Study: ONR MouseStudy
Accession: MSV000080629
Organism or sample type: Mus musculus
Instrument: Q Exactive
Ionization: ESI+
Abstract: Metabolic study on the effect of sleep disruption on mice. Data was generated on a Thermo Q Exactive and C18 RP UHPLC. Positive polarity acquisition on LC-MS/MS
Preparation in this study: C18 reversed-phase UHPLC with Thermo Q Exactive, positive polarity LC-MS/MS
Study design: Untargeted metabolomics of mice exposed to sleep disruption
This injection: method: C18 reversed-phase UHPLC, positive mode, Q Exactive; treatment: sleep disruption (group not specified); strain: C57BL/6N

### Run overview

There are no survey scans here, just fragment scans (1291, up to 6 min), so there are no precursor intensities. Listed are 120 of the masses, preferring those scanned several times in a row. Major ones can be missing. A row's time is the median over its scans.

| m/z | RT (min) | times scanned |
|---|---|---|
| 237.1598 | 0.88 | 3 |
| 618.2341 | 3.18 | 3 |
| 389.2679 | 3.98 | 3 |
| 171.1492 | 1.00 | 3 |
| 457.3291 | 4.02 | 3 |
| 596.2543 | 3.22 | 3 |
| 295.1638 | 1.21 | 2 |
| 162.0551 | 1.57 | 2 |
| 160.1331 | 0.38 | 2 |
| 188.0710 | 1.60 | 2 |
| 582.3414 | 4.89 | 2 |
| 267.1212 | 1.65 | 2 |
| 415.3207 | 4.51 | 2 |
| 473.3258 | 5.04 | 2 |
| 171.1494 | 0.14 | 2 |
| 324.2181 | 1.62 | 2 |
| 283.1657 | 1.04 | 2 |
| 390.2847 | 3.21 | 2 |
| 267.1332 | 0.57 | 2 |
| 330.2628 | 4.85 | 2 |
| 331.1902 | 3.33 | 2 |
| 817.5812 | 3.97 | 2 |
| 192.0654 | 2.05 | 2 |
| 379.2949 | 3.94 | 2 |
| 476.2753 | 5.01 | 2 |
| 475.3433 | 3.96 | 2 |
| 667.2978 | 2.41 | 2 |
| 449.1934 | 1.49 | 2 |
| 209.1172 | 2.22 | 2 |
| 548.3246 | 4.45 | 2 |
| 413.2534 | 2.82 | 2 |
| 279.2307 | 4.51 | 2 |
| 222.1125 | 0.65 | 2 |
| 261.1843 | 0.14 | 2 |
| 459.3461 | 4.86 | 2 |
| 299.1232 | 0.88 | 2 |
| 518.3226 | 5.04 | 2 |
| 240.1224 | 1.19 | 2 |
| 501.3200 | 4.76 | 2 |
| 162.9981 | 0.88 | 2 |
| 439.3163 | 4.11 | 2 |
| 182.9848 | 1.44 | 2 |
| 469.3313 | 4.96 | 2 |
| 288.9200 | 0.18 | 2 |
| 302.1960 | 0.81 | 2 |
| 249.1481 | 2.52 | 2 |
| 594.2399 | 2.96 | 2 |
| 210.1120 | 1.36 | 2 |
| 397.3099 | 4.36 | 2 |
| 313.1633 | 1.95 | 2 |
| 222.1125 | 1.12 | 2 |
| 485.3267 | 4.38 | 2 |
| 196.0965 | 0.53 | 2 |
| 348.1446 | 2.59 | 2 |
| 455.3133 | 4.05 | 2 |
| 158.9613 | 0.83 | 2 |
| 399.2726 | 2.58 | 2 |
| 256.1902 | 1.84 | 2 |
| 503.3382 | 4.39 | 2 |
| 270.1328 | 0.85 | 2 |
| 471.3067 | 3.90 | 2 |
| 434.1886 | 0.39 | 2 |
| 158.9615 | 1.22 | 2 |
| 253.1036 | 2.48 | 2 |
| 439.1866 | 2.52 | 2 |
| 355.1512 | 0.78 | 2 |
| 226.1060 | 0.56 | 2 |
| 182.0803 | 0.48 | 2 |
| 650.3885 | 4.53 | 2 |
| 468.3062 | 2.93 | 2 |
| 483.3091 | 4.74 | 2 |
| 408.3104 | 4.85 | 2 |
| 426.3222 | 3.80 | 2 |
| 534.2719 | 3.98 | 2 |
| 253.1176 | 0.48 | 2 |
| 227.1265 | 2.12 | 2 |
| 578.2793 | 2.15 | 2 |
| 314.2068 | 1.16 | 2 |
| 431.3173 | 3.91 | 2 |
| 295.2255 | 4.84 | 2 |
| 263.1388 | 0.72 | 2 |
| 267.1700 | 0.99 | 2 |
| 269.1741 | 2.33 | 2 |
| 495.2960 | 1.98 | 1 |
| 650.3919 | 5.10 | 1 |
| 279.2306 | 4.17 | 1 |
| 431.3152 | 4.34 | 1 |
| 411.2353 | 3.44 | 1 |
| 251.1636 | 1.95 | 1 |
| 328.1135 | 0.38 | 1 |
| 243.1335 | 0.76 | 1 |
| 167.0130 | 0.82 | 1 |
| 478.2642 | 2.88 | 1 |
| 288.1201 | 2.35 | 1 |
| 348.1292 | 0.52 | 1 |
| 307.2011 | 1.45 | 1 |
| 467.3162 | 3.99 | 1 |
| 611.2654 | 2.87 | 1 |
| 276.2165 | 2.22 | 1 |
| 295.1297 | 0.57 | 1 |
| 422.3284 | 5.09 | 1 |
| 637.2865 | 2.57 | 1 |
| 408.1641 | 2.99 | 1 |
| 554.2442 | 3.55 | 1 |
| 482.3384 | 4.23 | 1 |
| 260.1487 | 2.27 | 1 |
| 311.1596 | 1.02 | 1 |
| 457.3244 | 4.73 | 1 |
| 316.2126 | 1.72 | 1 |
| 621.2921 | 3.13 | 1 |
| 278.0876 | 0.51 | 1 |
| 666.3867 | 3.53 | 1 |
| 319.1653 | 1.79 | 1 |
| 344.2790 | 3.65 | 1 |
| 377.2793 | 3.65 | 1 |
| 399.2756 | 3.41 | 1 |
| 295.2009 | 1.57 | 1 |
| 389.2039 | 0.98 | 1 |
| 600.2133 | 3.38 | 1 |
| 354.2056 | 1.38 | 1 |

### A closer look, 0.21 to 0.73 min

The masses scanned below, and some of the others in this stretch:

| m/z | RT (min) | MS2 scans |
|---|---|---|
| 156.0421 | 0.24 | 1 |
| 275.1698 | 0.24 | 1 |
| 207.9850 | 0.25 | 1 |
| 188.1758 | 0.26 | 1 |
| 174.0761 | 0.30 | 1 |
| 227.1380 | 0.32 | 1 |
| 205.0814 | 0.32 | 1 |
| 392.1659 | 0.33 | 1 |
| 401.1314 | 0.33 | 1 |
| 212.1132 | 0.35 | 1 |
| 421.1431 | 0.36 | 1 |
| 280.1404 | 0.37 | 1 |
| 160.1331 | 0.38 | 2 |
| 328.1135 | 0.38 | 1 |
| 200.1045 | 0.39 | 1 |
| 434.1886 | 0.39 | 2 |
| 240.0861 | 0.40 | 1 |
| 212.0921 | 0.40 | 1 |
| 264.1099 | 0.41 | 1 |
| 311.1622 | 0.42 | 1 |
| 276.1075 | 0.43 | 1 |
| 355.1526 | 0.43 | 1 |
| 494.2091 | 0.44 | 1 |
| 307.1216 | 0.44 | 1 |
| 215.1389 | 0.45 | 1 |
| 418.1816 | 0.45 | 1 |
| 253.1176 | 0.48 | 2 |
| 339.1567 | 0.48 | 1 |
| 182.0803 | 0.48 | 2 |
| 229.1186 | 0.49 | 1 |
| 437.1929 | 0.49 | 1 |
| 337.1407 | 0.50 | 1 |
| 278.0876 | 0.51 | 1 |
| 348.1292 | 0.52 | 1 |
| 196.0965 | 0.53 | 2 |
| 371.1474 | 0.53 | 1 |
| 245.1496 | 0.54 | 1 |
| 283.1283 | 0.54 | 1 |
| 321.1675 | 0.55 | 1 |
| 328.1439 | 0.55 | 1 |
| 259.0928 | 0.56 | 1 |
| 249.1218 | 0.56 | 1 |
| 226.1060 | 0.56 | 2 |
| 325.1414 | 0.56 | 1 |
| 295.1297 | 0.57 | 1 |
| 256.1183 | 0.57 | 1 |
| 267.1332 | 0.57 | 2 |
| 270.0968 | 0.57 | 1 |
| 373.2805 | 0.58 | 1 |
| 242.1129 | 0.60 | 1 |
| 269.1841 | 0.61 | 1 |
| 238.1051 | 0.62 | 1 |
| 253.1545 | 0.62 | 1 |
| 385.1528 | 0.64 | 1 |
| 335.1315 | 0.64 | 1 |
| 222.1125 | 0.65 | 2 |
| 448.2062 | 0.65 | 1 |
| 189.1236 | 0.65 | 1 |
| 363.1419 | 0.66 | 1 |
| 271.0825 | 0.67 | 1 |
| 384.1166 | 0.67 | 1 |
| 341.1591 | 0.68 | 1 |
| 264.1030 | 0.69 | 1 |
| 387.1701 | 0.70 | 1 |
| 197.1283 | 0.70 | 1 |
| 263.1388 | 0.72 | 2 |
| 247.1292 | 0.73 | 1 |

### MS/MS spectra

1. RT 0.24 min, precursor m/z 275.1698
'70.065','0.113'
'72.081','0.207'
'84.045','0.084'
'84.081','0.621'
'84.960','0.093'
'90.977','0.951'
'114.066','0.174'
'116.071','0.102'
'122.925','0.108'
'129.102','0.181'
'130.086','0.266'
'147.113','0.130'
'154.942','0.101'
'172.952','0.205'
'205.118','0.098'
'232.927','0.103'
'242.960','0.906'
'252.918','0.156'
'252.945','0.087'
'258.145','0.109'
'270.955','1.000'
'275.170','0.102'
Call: Neutral losses: NH3 to 258.145. By mass alone: 147.113 C6H15N2O2+, 116.071 C5H10NO2+, 84.081 C5H10N+, 84.045 C4H6NO+, 72.081 C4H10N+, 70.065 C4H8N+. Formula: undetermined. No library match.

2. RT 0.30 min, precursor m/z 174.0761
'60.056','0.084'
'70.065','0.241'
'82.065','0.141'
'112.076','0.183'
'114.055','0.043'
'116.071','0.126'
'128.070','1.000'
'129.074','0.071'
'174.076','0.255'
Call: Composition C7H12NO4+; not identified further.
Peaks: 70.065 C4H8N+; 82.065 C5H8N+ (loss of C2H4O4); 112.076 C6H10NO+ (loss of CH2O3); 114.055 C5H8NO2+ (loss of C2H4O2); 116.071 C5H10NO2+ (loss of C2H2O2); 128.070 C6H10NO2+ (loss of CH2O2); 174.076 C7H12NO4+ precursor

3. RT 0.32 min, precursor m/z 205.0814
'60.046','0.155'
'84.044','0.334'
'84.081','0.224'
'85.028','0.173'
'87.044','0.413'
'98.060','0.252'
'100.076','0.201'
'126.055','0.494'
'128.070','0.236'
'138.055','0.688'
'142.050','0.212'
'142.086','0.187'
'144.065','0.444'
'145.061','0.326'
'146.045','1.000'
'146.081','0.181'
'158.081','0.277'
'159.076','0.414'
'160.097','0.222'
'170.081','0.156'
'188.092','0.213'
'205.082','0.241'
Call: Likely formula C7H12N2O5 ([M+H]+, ion C7H13N2O5+).
Peaks: 84.044 C4H6NO+; 84.081 C5H10N+; 85.028 C4H5O2+; 87.044 C4H7O2+; 98.060 C5H8NO+; 100.076 C5H10NO+; 126.055 C6H8NO2+ (loss of CH5NO3); 128.070 C6H10NO2+ (loss of CH3NO3); 142.050 C6H8NO3+ (loss of CH5NO2); 144.065 C6H10NO3+ (loss of CH3NO2); 145.061 C5H9N2O3+ (loss of C2H4O2); 146.045 C5H8NO4+ (loss of C2H5NO); 146.081 C6H12NO3+ (loss of CHNO2); 159.076 C6H11N2O3+ (loss of CH2O2); 205.082 C7H13N2O5+ precursor
Structure candidates for C7H12N2O5 [M+H]+, most likely first: CC(NC(CC(N)=O)C(=O)O)C(=O)O 23%; 5-amino-2-(carboxymethylamino)-5-oxopentanoic acid, NC(=O)CCC(NCC(=O)O)C(=O)O 12%; 4-amino-2-(2-carboxyethylamino)-4-oxobutanoic acid, NC(=O)CC(NCCC(=O)O)C(=O)O 3%; other 62%

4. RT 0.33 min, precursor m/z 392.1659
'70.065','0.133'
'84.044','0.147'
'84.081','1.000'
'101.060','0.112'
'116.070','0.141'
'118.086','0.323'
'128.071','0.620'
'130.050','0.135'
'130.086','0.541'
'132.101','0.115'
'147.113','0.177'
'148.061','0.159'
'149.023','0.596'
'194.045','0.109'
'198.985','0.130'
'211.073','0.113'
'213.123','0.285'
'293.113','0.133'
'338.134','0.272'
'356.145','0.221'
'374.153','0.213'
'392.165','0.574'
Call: Likely formula C15H25N3O9 ([M+H]+, ion C15H26N3O9+).
Peaks: 70.065 C4H8N+; 84.044 C4H6NO+; 84.081 C5H10N+; 101.060 C5H9O2+; 116.070 C5H10NO2+; 118.086 C5H12NO2+; 128.071 C6H10NO2+; 130.050 C5H8NO3+; 130.086 C6H12NO2+; 132.101 C6H14NO2+; 147.113 C6H15N2O2+; 148.061 C5H10NO4+; 149.023 C8H5O3+; 194.045 C9H8NO4+; 211.073 C12H9N3O+•; 213.123 C10H17N2O3+; 293.113 C14H17N2O5+; 338.134 C15H20N3O6+ (loss of 3 H2O); 356.145 C15H22N3O7+ (loss of 2 H2O); 392.165 C15H26N3O9+ precursor

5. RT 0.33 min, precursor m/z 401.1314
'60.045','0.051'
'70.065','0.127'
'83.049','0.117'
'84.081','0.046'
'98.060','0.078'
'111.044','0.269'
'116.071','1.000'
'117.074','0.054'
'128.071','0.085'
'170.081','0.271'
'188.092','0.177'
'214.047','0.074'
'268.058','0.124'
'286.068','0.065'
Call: By mass alone: 116.071 C5H10NO2+, 70.065 C4H8N+, 60.045 C2H6NO+. Formula: undetermined. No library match.

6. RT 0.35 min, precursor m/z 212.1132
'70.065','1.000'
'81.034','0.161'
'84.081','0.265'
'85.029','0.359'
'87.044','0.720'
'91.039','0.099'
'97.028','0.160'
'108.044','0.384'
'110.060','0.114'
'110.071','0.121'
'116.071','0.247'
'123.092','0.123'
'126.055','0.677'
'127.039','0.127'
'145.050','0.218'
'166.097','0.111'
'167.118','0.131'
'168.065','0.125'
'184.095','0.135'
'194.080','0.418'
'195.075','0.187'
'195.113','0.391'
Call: Composition C7H18NO6+; not identified further.
Peaks: 81.034 C5H5O+; 85.029 C4H5O2+; 87.044 C4H7O2+; 91.039 C3H7O3+; 97.028 C5H5O2+; 127.039 C6H7O3+; 145.050 C6H9O4+

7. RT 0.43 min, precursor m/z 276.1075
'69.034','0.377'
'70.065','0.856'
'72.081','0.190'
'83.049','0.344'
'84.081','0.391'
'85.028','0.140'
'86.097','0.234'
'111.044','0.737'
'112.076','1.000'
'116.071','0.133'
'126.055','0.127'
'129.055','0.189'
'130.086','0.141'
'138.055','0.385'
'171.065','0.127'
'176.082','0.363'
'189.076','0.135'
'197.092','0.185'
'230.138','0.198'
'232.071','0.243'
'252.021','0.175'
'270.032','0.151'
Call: Composition C11H18NO7+; not identified further.
Peaks: 69.034 C4H5O+; 70.065 C4H8N+; 72.081 C4H10N+; 83.049 C5H7O+; 84.081 C5H10N+; 85.028 C4H5O2+; 86.097 C5H12N+; 111.044 C6H7O2+; 112.076 C6H10NO+; 116.071 C5H10NO2+; 126.055 C6H8NO2+; 129.055 C6H9O3+; 130.086 C6H12NO2+; 138.055 C7H8NO2+; 171.065 C8H11O4+; 189.076 C8H13O5+ (loss of C3H5NO2)
Structure candidates, most likely first: N-Acetylmuramic Acid, CC(=O)NC1C(O)OC(CO)C(O)C1OC(C)C(=O)O as [M+H-H2O]+ 33%; CC(O)=NC1C2OCC(O2)C(O)C1OC(C)C(=O)O as [M+H]+ 26%; C=CC(=O)N(C(C)=O)C1C(O)OC(CO)C(O)C1O as [M+H]+ 21%; other 20%

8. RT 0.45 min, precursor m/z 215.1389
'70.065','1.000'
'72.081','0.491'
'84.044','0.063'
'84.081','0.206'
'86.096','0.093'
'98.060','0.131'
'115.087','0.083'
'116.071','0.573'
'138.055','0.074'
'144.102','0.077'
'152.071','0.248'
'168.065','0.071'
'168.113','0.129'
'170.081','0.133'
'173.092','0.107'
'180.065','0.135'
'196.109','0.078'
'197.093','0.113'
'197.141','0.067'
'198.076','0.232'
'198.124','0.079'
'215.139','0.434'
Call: Likely formula C10H18N2O3 ([M+H]+, ion C10H19N2O3+).
Peaks: 70.065 C4H8N+; 72.081 C4H10N+; 84.044 C4H6NO+; 84.081 C5H10N+; 86.096 C5H12N+; 98.060 C5H8NO+; 115.087 C5H11N2O+; 116.071 C5H10NO2+ (loss of C5H9NO); 138.055 C7H8NO2+; 144.102 C7H14NO2+ (loss of C3H5NO); 152.071 C8H10NO2+; 170.081 C8H12NO3+ (loss of C2H7N); 173.092 C7H13N2O3+ (loss of C3H6); 215.139 C10H19N2O3+ precursor

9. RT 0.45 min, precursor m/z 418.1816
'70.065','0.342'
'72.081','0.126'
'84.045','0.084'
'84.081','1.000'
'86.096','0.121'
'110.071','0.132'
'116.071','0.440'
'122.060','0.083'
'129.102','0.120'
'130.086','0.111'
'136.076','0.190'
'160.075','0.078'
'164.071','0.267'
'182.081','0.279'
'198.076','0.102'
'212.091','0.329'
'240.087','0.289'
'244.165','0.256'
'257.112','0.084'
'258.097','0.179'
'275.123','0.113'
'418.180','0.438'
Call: Likely formula C17H27N3O9 ([M+H]+, ion C17H28N3O9+).
Peaks: 70.065 C4H8N+; 72.081 C4H10N+; 84.045 C4H6NO+; 84.081 C5H10N+; 86.096 C5H12N+; 110.071 C5H8N3+; 116.071 C5H10NO2+; 122.060 C7H8NO+; 129.102 C6H13N2O+; 130.086 C6H12NO2+; 136.076 C8H10NO+; 160.075 C10H10NO+; 164.071 C9H10NO2+; 182.081 C9H12NO3+; 198.076 C9H12NO4+; 212.091 C10H14NO4+; 240.087 C11H14NO5+; 244.165 C11H22N3O3+; 257.112 C11H17N2O5+; 258.097 C11H16NO6+; 275.123 C11H19N2O6+; 418.180 C17H28N3O9+ precursor

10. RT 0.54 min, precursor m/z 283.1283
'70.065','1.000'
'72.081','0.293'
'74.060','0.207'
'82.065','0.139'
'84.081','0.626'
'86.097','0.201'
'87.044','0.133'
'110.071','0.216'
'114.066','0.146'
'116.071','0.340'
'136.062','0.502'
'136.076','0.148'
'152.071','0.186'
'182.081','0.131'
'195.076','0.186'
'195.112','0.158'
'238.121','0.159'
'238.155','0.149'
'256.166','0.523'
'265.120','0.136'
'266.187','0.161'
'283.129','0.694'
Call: Likely formula C13H18N2O5 ([M+H]+, ion C13H19N2O5+).
Peaks: 70.065 C4H8N+; 72.081 C4H10N+; 74.060 C3H8NO+; 82.065 C5H8N+; 84.081 C5H10N+; 86.097 C5H12N+; 87.044 C4H7O2+; 116.071 C5H10NO2+; 136.076 C8H10NO+; 152.071 C8H10NO2+; 182.081 C9H12NO3+; 195.076 C9H11N2O3+ (loss of C4H8O2); 195.112 C10H15N2O2+ (loss of C3H4O3); 283.129 C13H19N2O5+ precursor
Structure candidates for C13H18N2O5 [M+H]+, most likely first: Thr-Tyr, CC(O)C(N)C(=O)NC(Cc1ccc(O)cc1)C(=O)O 36%; other 64%

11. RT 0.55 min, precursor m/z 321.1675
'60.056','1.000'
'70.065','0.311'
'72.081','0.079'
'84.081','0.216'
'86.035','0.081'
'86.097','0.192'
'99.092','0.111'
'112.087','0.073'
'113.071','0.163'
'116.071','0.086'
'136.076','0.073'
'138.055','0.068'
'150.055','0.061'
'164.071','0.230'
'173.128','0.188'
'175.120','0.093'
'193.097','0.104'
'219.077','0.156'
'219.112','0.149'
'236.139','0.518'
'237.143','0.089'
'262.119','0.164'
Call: Ion formula probably C13H25N2O7+. A better scan would help confirm this.
Peaks: 70.065 C4H8N+; 72.081 C4H10N+; 84.081 C5H10N+; 86.097 C5H12N+; 99.092 C5H11N2+; 113.071 C5H9N2O+; 116.071 C5H10NO2+; 136.076 C8H10NO+; 138.055 C7H8NO2+; 150.055 C8H8NO2+; 164.071 C9H10NO2+; 173.128 C8H17N2O2+; 193.097 C10H13N2O2+; 219.077 C11H11N2O3+; 219.112 C12H15N2O2+

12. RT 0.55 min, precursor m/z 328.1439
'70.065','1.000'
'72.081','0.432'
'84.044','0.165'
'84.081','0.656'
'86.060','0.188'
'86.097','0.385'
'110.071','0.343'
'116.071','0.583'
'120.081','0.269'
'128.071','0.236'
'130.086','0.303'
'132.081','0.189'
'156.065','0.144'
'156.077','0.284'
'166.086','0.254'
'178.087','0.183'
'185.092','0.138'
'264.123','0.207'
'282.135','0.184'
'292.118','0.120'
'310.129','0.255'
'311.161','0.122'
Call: By mass alone: 132.081 C9H10N+, 120.081 C8H10N+, 116.071 C5H10NO2+, 86.097 C5H12N+, 86.060 C4H8NO+, 84.081 C5H10N+, 84.044 C4H6NO+, 72.081 C4H10N+, 70.065 C4H8N+. Formula: undetermined. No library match.

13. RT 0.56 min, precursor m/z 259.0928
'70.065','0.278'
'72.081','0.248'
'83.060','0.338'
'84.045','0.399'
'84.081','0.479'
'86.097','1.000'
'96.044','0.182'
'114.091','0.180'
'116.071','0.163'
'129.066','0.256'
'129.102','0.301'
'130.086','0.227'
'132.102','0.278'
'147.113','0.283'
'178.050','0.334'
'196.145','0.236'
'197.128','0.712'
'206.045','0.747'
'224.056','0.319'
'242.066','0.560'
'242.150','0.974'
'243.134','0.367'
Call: Ion formula probably C10H15N2O6+.
Peaks: 70.065 C4H8N+; 72.081 C4H10N+; 83.060 C4H7N2+; 84.045 C4H6NO+; 84.081 C5H10N+; 86.097 C5H12N+; 96.044 C5H6NO+; 114.091 C6H12NO+; 116.071 C5H10NO2+; 129.066 C5H9N2O2+; 129.102 C6H13N2O+; 130.086 C6H12NO2+; 178.050 C9H8NO3+; 206.045 C10H8NO4+ (loss of 2 H2O + NH3); 224.056 C10H10NO5+ (loss of H2O + NH3); 242.066 C10H12NO6+ (loss of NH3)

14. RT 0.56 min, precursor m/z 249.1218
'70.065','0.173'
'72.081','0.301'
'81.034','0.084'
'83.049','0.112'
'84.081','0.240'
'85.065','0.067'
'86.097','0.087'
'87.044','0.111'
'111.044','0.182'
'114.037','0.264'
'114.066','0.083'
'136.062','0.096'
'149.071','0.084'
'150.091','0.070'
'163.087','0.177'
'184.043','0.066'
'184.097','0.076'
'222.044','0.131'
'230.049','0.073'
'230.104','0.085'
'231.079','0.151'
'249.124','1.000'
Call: By mass alone: 87.044 C4H7O2+, 86.097 C5H12N+, 84.081 C5H10N+, 72.081 C4H10N+, 70.065 C4H8N+. Formula: undetermined. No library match.

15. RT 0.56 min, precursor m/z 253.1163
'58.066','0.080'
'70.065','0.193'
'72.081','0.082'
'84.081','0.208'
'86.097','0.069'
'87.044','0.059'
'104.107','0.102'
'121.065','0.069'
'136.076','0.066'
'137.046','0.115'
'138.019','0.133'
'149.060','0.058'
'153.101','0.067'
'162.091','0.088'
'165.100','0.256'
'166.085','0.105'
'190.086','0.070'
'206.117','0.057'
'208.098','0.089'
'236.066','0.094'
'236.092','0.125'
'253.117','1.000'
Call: Tentatively N,N'-Diacetyl-lysine, CC(=O)NCCCCC(NC(C)=O)C(=O)O (C10H18N2O4, [M+Na]+).
Peaks: 58.066 C3H8N+; 70.065 C4H8N+; 72.081 C4H10N+; 84.081 C5H10N+; 86.097 C5H12N+; 87.044 C4H7O2+; 104.107 C5H14NO+; 121.065 C8H9O+; 136.076 C8H10NO+; 137.046 C7H7NO2+•; 138.019 C6H4NO3+; 149.060 C9H9O2+; 153.101 C8H13N2O+; 162.091 C10H12NO+; 165.100 C7H14N2NaO+ (loss of C3H4O3); 166.085 C7H13NNaO2+ (loss of C3H5NO2); 253.117 C10H18N2NaO4+ precursor
Structure candidates for C10H18N2O4 [M+Na]+, most likely first: N,N'-Diacetyl-lysine, CC(=O)NCCCCC(NC(C)=O)C(=O)O 62%; other 38%

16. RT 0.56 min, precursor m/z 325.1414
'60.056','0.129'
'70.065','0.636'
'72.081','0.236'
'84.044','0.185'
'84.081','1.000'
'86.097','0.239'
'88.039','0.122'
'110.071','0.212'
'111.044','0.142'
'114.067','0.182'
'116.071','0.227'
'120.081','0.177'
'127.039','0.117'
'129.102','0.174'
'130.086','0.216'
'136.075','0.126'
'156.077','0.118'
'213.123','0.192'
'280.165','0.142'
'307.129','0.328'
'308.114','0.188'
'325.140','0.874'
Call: Ion formula probably C15H21N2O6+. A better scan would help confirm this.
Peaks: 70.065 C4H8N+; 72.081 C4H10N+; 84.044 C4H6NO+; 84.081 C5H10N+; 86.097 C5H12N+; 88.039 C3H6NO2+; 111.044 C6H7O2+; 116.071 C5H10NO2+; 120.081 C8H10N+; 127.039 C6H7O3+; 129.102 C6H13N2O+; 130.086 C6H12NO2+; 136.075 C8H10NO+; 213.123 C10H17N2O3+; 307.129 C15H19N2O5+ (loss of H2O); 308.114 C15H18NO6+ (loss of NH3); 325.140 C15H21N2O6+ precursor

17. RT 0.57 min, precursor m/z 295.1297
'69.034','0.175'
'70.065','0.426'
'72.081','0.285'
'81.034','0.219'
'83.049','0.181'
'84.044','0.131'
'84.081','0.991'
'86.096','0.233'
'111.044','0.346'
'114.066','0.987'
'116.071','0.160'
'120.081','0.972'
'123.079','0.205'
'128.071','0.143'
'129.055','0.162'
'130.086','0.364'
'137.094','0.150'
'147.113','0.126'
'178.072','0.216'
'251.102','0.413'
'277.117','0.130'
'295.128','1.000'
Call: Ion formula probably C14H19N2O5+.
Peaks: 69.034 C4H5O+; 70.065 C4H8N+; 72.081 C4H10N+; 81.034 C5H5O+; 83.049 C5H7O+; 84.044 C4H6NO+; 84.081 C5H10N+; 86.096 C5H12N+; 111.044 C6H7O2+; 120.081 C8H10N+; 128.071 C6H10NO2+; 129.055 C6H9O3+; 130.086 C6H12NO2+; 147.113 C6H15N2O2+; 251.102 C12H15N2O4+ (loss of C2H4O); 277.117 C14H17N2O4+ (loss of H2O); 295.128 C14H19N2O5+ precursor

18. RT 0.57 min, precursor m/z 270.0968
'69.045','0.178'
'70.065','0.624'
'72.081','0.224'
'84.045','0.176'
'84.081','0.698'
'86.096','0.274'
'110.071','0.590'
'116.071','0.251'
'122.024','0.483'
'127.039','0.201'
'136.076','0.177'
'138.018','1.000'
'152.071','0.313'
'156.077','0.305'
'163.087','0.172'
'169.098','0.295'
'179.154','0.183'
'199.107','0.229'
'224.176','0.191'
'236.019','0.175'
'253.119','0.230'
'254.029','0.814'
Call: Likely formula C12H15NO6 ([M+H]+, ion C12H16NO6+).
Peaks: 70.065 C4H8N+; 72.081 C4H10N+; 84.045 C4H6NO+; 84.081 C5H10N+; 86.096 C5H12N+; 116.071 C5H10NO2+; 122.024 C6H4NO2+; 127.039 C6H7O3+; 136.076 C8H10NO+; 138.018 C6H4NO3+; 152.071 C8H10NO2+

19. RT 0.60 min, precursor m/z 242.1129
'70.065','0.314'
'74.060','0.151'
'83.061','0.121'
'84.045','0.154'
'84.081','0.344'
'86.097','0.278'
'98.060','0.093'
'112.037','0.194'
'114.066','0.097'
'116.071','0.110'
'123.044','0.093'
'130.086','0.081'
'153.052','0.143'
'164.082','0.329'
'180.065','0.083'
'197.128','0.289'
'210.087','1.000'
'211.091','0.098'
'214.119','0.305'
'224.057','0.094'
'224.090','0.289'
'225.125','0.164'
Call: Likely formula C10H15N3O4 ([M+H]+, ion C10H16N3O4+).
Peaks: 70.065 C4H8N+; 74.060 C3H8NO+; 83.061 C4H7N2+; 84.045 C4H6NO+; 84.081 C5H10N+; 86.097 C5H12N+; 98.060 C5H8NO+; 114.066 C4H8N3O+; 116.071 C5H10NO2+; 123.044 C7H7O2+; 130.086 C6H12NO2+; 153.052 C6H7N3O2+•; 164.082 C8H10N3O+ (loss of C2H6O3); 180.065 C9H10NO3+ (loss of CH6N2O); 210.087 C9H12N3O3+ (loss of CH4O); 214.119 C9H16N3O3+ (loss of CO)
Structure candidates for C10H15N3O4 [M+H]+, most likely first: COCCC(=O)NC(Cc1cnc[nH]1)C(=O)O 34%; 2-imino-3-methylene-5-(carboxy-threoninyl)pyrrolidine, C=C1CC(C(=O)NC(C(=O)O)C(C)O)NC1=N 4%; other 62%

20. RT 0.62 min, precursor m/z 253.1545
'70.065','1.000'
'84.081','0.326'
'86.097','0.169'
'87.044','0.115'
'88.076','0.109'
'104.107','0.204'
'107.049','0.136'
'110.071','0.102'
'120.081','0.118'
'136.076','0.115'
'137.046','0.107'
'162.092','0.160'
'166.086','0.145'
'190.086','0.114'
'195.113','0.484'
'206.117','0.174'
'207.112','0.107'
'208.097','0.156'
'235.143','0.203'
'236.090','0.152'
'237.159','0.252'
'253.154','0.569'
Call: [M+H]+ of C13H20N2O3; a weak lead is NCCCCNC(Cc1ccc(O)cc1)C(=O)O or something close to it.
Peaks: 70.065 C4H8N+; 84.081 C5H10N+; 86.097 C5H12N+; 87.044 C4H7O2+; 88.076 C4H10NO+; 104.107 C5H14NO+; 107.049 C7H7O+; 120.081 C8H10N+; 136.076 C8H10NO+; 162.092 C10H12NO+ (loss of C3H9NO2); 166.086 C9H12NO2+ (loss of C4H9NO); 190.086 C11H12NO2+; 195.113 C10H15N2O2+ (loss of C3H6O); 206.117 C12H16NO2+ (loss of CH5NO); 207.112 C11H15N2O2+ (loss of C2H6O); 208.097 C11H14NO3+ (loss of C2H7N); 235.143 C13H19N2O2+ (loss of H2O); 253.154 C13H21N2O3+ precursor
Structure candidates for C13H20N2O3 [M+H]+, most likely first: NCCCCNC(Cc1ccc(O)cc1)C(=O)O 46%; other 54%

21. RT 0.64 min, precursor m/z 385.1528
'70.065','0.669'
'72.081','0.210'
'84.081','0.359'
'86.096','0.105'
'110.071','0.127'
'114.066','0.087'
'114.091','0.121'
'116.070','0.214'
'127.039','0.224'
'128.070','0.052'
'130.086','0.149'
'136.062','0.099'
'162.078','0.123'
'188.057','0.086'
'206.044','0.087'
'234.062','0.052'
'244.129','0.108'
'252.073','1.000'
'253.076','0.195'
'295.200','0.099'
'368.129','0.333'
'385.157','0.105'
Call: Ion formula probably C16H25N4O5S+.
Peaks: 70.065 C4H8N+; 72.081 C4H10N+; 84.081 C5H10N+; 86.096 C5H12N+; 110.071 C5H8N3+; 114.066 C4H8N3O+; 114.091 C6H12NO+; 116.070 C5H10NO2+; 127.039 C6H7O3+; 128.070 C6H10NO2+; 130.086 C6H12NO2+; 136.062 C4H10NO4+; 162.078 C9H10N2O+•; 206.044 C10H8NO4+; 244.129 C10H18N3O4+; 368.129 C16H22N3O5S+ (loss of NH3); 385.157 C16H25N4O5S+ precursor

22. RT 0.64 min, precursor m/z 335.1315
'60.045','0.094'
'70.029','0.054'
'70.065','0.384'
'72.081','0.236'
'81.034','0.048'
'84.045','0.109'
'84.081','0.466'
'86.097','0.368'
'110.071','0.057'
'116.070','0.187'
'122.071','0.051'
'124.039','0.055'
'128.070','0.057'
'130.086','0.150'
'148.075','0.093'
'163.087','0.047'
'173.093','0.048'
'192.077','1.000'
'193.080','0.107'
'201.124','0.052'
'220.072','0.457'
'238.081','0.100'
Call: By mass alone: 116.070 C5H10NO2+, 86.097 C5H12N+, 84.081 C5H10N+, 84.045 C4H6NO+, 72.081 C4H10N+, 70.065 C4H8N+, 70.029 C3H4NO+, 60.045 C2H6NO+. Formula: undetermined. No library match.

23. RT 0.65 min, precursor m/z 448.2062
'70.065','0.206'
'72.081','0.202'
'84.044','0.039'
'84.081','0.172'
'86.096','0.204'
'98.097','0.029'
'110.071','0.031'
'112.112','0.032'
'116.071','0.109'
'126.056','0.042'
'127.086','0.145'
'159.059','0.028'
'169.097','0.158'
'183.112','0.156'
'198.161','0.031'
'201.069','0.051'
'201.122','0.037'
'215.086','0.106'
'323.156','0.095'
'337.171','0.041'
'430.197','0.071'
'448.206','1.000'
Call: Neutral losses: H2O to 430.197. By mass alone: 126.056 C6H8NO2+, 116.071 C5H10NO2+, 112.112 C7H14N+, 98.097 C6H12N+, 86.096 C5H12N+, 84.081 C5H10N+, 84.044 C4H6NO+, 72.081 C4H10N+, 70.065 C4H8N+. Formula: undetermined. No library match.

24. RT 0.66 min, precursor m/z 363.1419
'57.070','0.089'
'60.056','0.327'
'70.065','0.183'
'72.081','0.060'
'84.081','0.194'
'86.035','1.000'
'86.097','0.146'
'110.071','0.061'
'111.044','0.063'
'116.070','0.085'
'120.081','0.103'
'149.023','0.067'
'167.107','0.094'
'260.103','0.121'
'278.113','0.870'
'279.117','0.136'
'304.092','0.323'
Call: By mass alone: 120.081 C8H10N+, 116.070 C5H10NO2+, 86.097 C5H12N+, 84.081 C5H10N+, 72.081 C4H10N+, 70.065 C4H8N+, 57.070 C4H9+. Formula: undetermined. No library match.

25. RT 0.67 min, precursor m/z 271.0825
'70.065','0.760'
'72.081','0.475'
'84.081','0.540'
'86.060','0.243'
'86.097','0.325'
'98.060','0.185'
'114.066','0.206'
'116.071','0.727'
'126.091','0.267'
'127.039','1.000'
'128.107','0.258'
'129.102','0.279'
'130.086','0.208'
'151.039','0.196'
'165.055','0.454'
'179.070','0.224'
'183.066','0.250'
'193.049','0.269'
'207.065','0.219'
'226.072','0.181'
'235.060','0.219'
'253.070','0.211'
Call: Neutral losses: 2 H2O to 235.060. Candidate ion formulas, none certain: C13H11N4O3+ 0.54. The first would be C13H10N4O3 as [M+H]+. If C13H11N4O3+: fragment formulas: 235.060 C13H7N4O+, 207.065 C12H7N4+, 183.066 C10H7N4+, 165.055 C9H9O3+, 151.039 C8H7O3+, 127.039 C6H7O3+. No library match.

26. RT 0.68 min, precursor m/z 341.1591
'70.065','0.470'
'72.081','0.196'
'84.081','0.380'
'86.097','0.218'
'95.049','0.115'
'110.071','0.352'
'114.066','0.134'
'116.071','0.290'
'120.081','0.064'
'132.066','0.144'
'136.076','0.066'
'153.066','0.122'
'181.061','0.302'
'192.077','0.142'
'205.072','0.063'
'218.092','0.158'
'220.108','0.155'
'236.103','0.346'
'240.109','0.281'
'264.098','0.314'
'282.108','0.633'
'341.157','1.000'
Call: By mass alone: 132.066 C5H10NO3+, 120.081 C8H10N+, 116.071 C5H10NO2+, 86.097 C5H12N+, 84.081 C5H10N+, 72.081 C4H10N+, 70.065 C4H8N+. Formula: undetermined. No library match.

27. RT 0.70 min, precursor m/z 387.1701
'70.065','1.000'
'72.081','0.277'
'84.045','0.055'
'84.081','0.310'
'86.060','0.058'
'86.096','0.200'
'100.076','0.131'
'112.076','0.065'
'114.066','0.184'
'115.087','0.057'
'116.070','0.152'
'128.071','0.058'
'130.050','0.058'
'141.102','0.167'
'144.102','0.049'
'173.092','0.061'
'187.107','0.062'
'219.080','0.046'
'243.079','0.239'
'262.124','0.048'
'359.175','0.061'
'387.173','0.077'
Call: By mass alone: 173.092 C7H13N2O3+, 130.050 C5H8NO3+, 116.070 C5H10NO2+, 115.087 C5H11N2O+, 86.096 C5H12N+, 86.060 C4H8NO+, 84.081 C5H10N+, 84.045 C4H6NO+, 72.081 C4H10N+, 70.065 C4H8N+. Candidate ion formulas, none certain: C24H23N2O3+ 0.38. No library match.

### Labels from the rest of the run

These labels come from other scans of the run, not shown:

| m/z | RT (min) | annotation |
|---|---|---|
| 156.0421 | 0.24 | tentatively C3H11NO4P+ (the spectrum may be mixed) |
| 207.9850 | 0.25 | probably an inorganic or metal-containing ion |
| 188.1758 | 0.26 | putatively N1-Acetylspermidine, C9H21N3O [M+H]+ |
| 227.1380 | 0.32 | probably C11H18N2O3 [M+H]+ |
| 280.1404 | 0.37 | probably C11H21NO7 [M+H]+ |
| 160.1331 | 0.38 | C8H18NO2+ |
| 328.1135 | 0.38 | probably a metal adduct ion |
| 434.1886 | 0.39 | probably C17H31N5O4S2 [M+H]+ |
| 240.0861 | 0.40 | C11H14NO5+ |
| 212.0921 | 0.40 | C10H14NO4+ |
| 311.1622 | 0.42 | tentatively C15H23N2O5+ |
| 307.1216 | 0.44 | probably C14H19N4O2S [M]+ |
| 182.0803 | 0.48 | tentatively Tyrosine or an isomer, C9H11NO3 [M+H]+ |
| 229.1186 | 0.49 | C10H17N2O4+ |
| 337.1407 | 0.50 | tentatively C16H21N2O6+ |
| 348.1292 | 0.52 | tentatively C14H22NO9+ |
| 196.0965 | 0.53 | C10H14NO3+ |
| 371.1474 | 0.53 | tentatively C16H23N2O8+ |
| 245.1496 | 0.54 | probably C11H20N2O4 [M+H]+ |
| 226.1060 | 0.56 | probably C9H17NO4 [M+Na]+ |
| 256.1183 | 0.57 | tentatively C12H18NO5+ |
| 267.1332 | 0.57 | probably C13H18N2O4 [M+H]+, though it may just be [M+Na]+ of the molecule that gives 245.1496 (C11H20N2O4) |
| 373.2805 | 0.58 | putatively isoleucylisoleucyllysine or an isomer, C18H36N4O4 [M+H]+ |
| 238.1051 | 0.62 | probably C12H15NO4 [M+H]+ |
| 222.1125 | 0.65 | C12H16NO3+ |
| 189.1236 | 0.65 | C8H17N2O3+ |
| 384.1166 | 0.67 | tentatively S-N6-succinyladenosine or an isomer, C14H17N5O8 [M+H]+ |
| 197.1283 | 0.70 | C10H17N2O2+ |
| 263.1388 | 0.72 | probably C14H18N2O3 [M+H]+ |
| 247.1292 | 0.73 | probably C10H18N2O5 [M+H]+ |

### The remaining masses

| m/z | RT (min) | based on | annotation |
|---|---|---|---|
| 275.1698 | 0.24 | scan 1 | unknown |
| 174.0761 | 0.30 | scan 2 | C7H12NO4+ |
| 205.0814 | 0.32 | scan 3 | probably C7H12N2O5 [M+H]+ |
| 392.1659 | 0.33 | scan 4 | probably C15H25N3O9 [M+H]+ |
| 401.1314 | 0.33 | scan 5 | unknown |
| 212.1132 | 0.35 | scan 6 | C7H18NO6+ |
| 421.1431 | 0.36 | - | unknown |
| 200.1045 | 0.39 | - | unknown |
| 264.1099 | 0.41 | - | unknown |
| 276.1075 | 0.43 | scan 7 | C11H18NO7+ |
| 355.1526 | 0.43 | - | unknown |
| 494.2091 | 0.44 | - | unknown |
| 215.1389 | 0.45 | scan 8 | probably C10H18N2O3 [M+H]+ |
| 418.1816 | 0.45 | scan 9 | probably C17H27N3O9 [M+H]+ |
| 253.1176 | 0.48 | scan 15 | tentatively N,N'-Diacetyl-lysine, C10H18N2O4 [M+Na]+ |
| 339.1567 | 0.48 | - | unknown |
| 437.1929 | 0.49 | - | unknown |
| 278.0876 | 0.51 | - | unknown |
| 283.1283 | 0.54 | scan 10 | probably C13H18N2O5 [M+H]+ |
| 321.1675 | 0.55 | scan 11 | tentatively C13H25N2O7+ |
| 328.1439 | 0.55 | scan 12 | unknown |
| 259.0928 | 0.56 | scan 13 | tentatively C10H15N2O6+ |
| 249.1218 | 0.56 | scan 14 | unknown |
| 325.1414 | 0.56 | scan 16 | tentatively C15H21N2O6+ |
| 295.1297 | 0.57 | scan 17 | tentatively C14H19N2O5+ |
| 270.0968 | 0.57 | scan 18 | probably C12H15NO6 [M+H]+ |
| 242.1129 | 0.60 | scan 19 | probably C10H15N3O4 [M+H]+ |
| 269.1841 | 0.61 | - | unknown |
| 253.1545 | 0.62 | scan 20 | tentatively NCCCCNC(Cc1ccc(O)cc1)C(=O)O or an isomer, C13H20N2O3 [M+H]+ |
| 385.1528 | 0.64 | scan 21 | tentatively C16H25N4O5S+ |
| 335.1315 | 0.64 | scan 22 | unknown |
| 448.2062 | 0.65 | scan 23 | unknown |
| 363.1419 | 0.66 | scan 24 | unknown |
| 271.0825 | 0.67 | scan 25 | unknown |
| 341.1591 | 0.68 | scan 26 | unknown |
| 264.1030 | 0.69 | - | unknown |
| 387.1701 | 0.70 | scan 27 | unknown |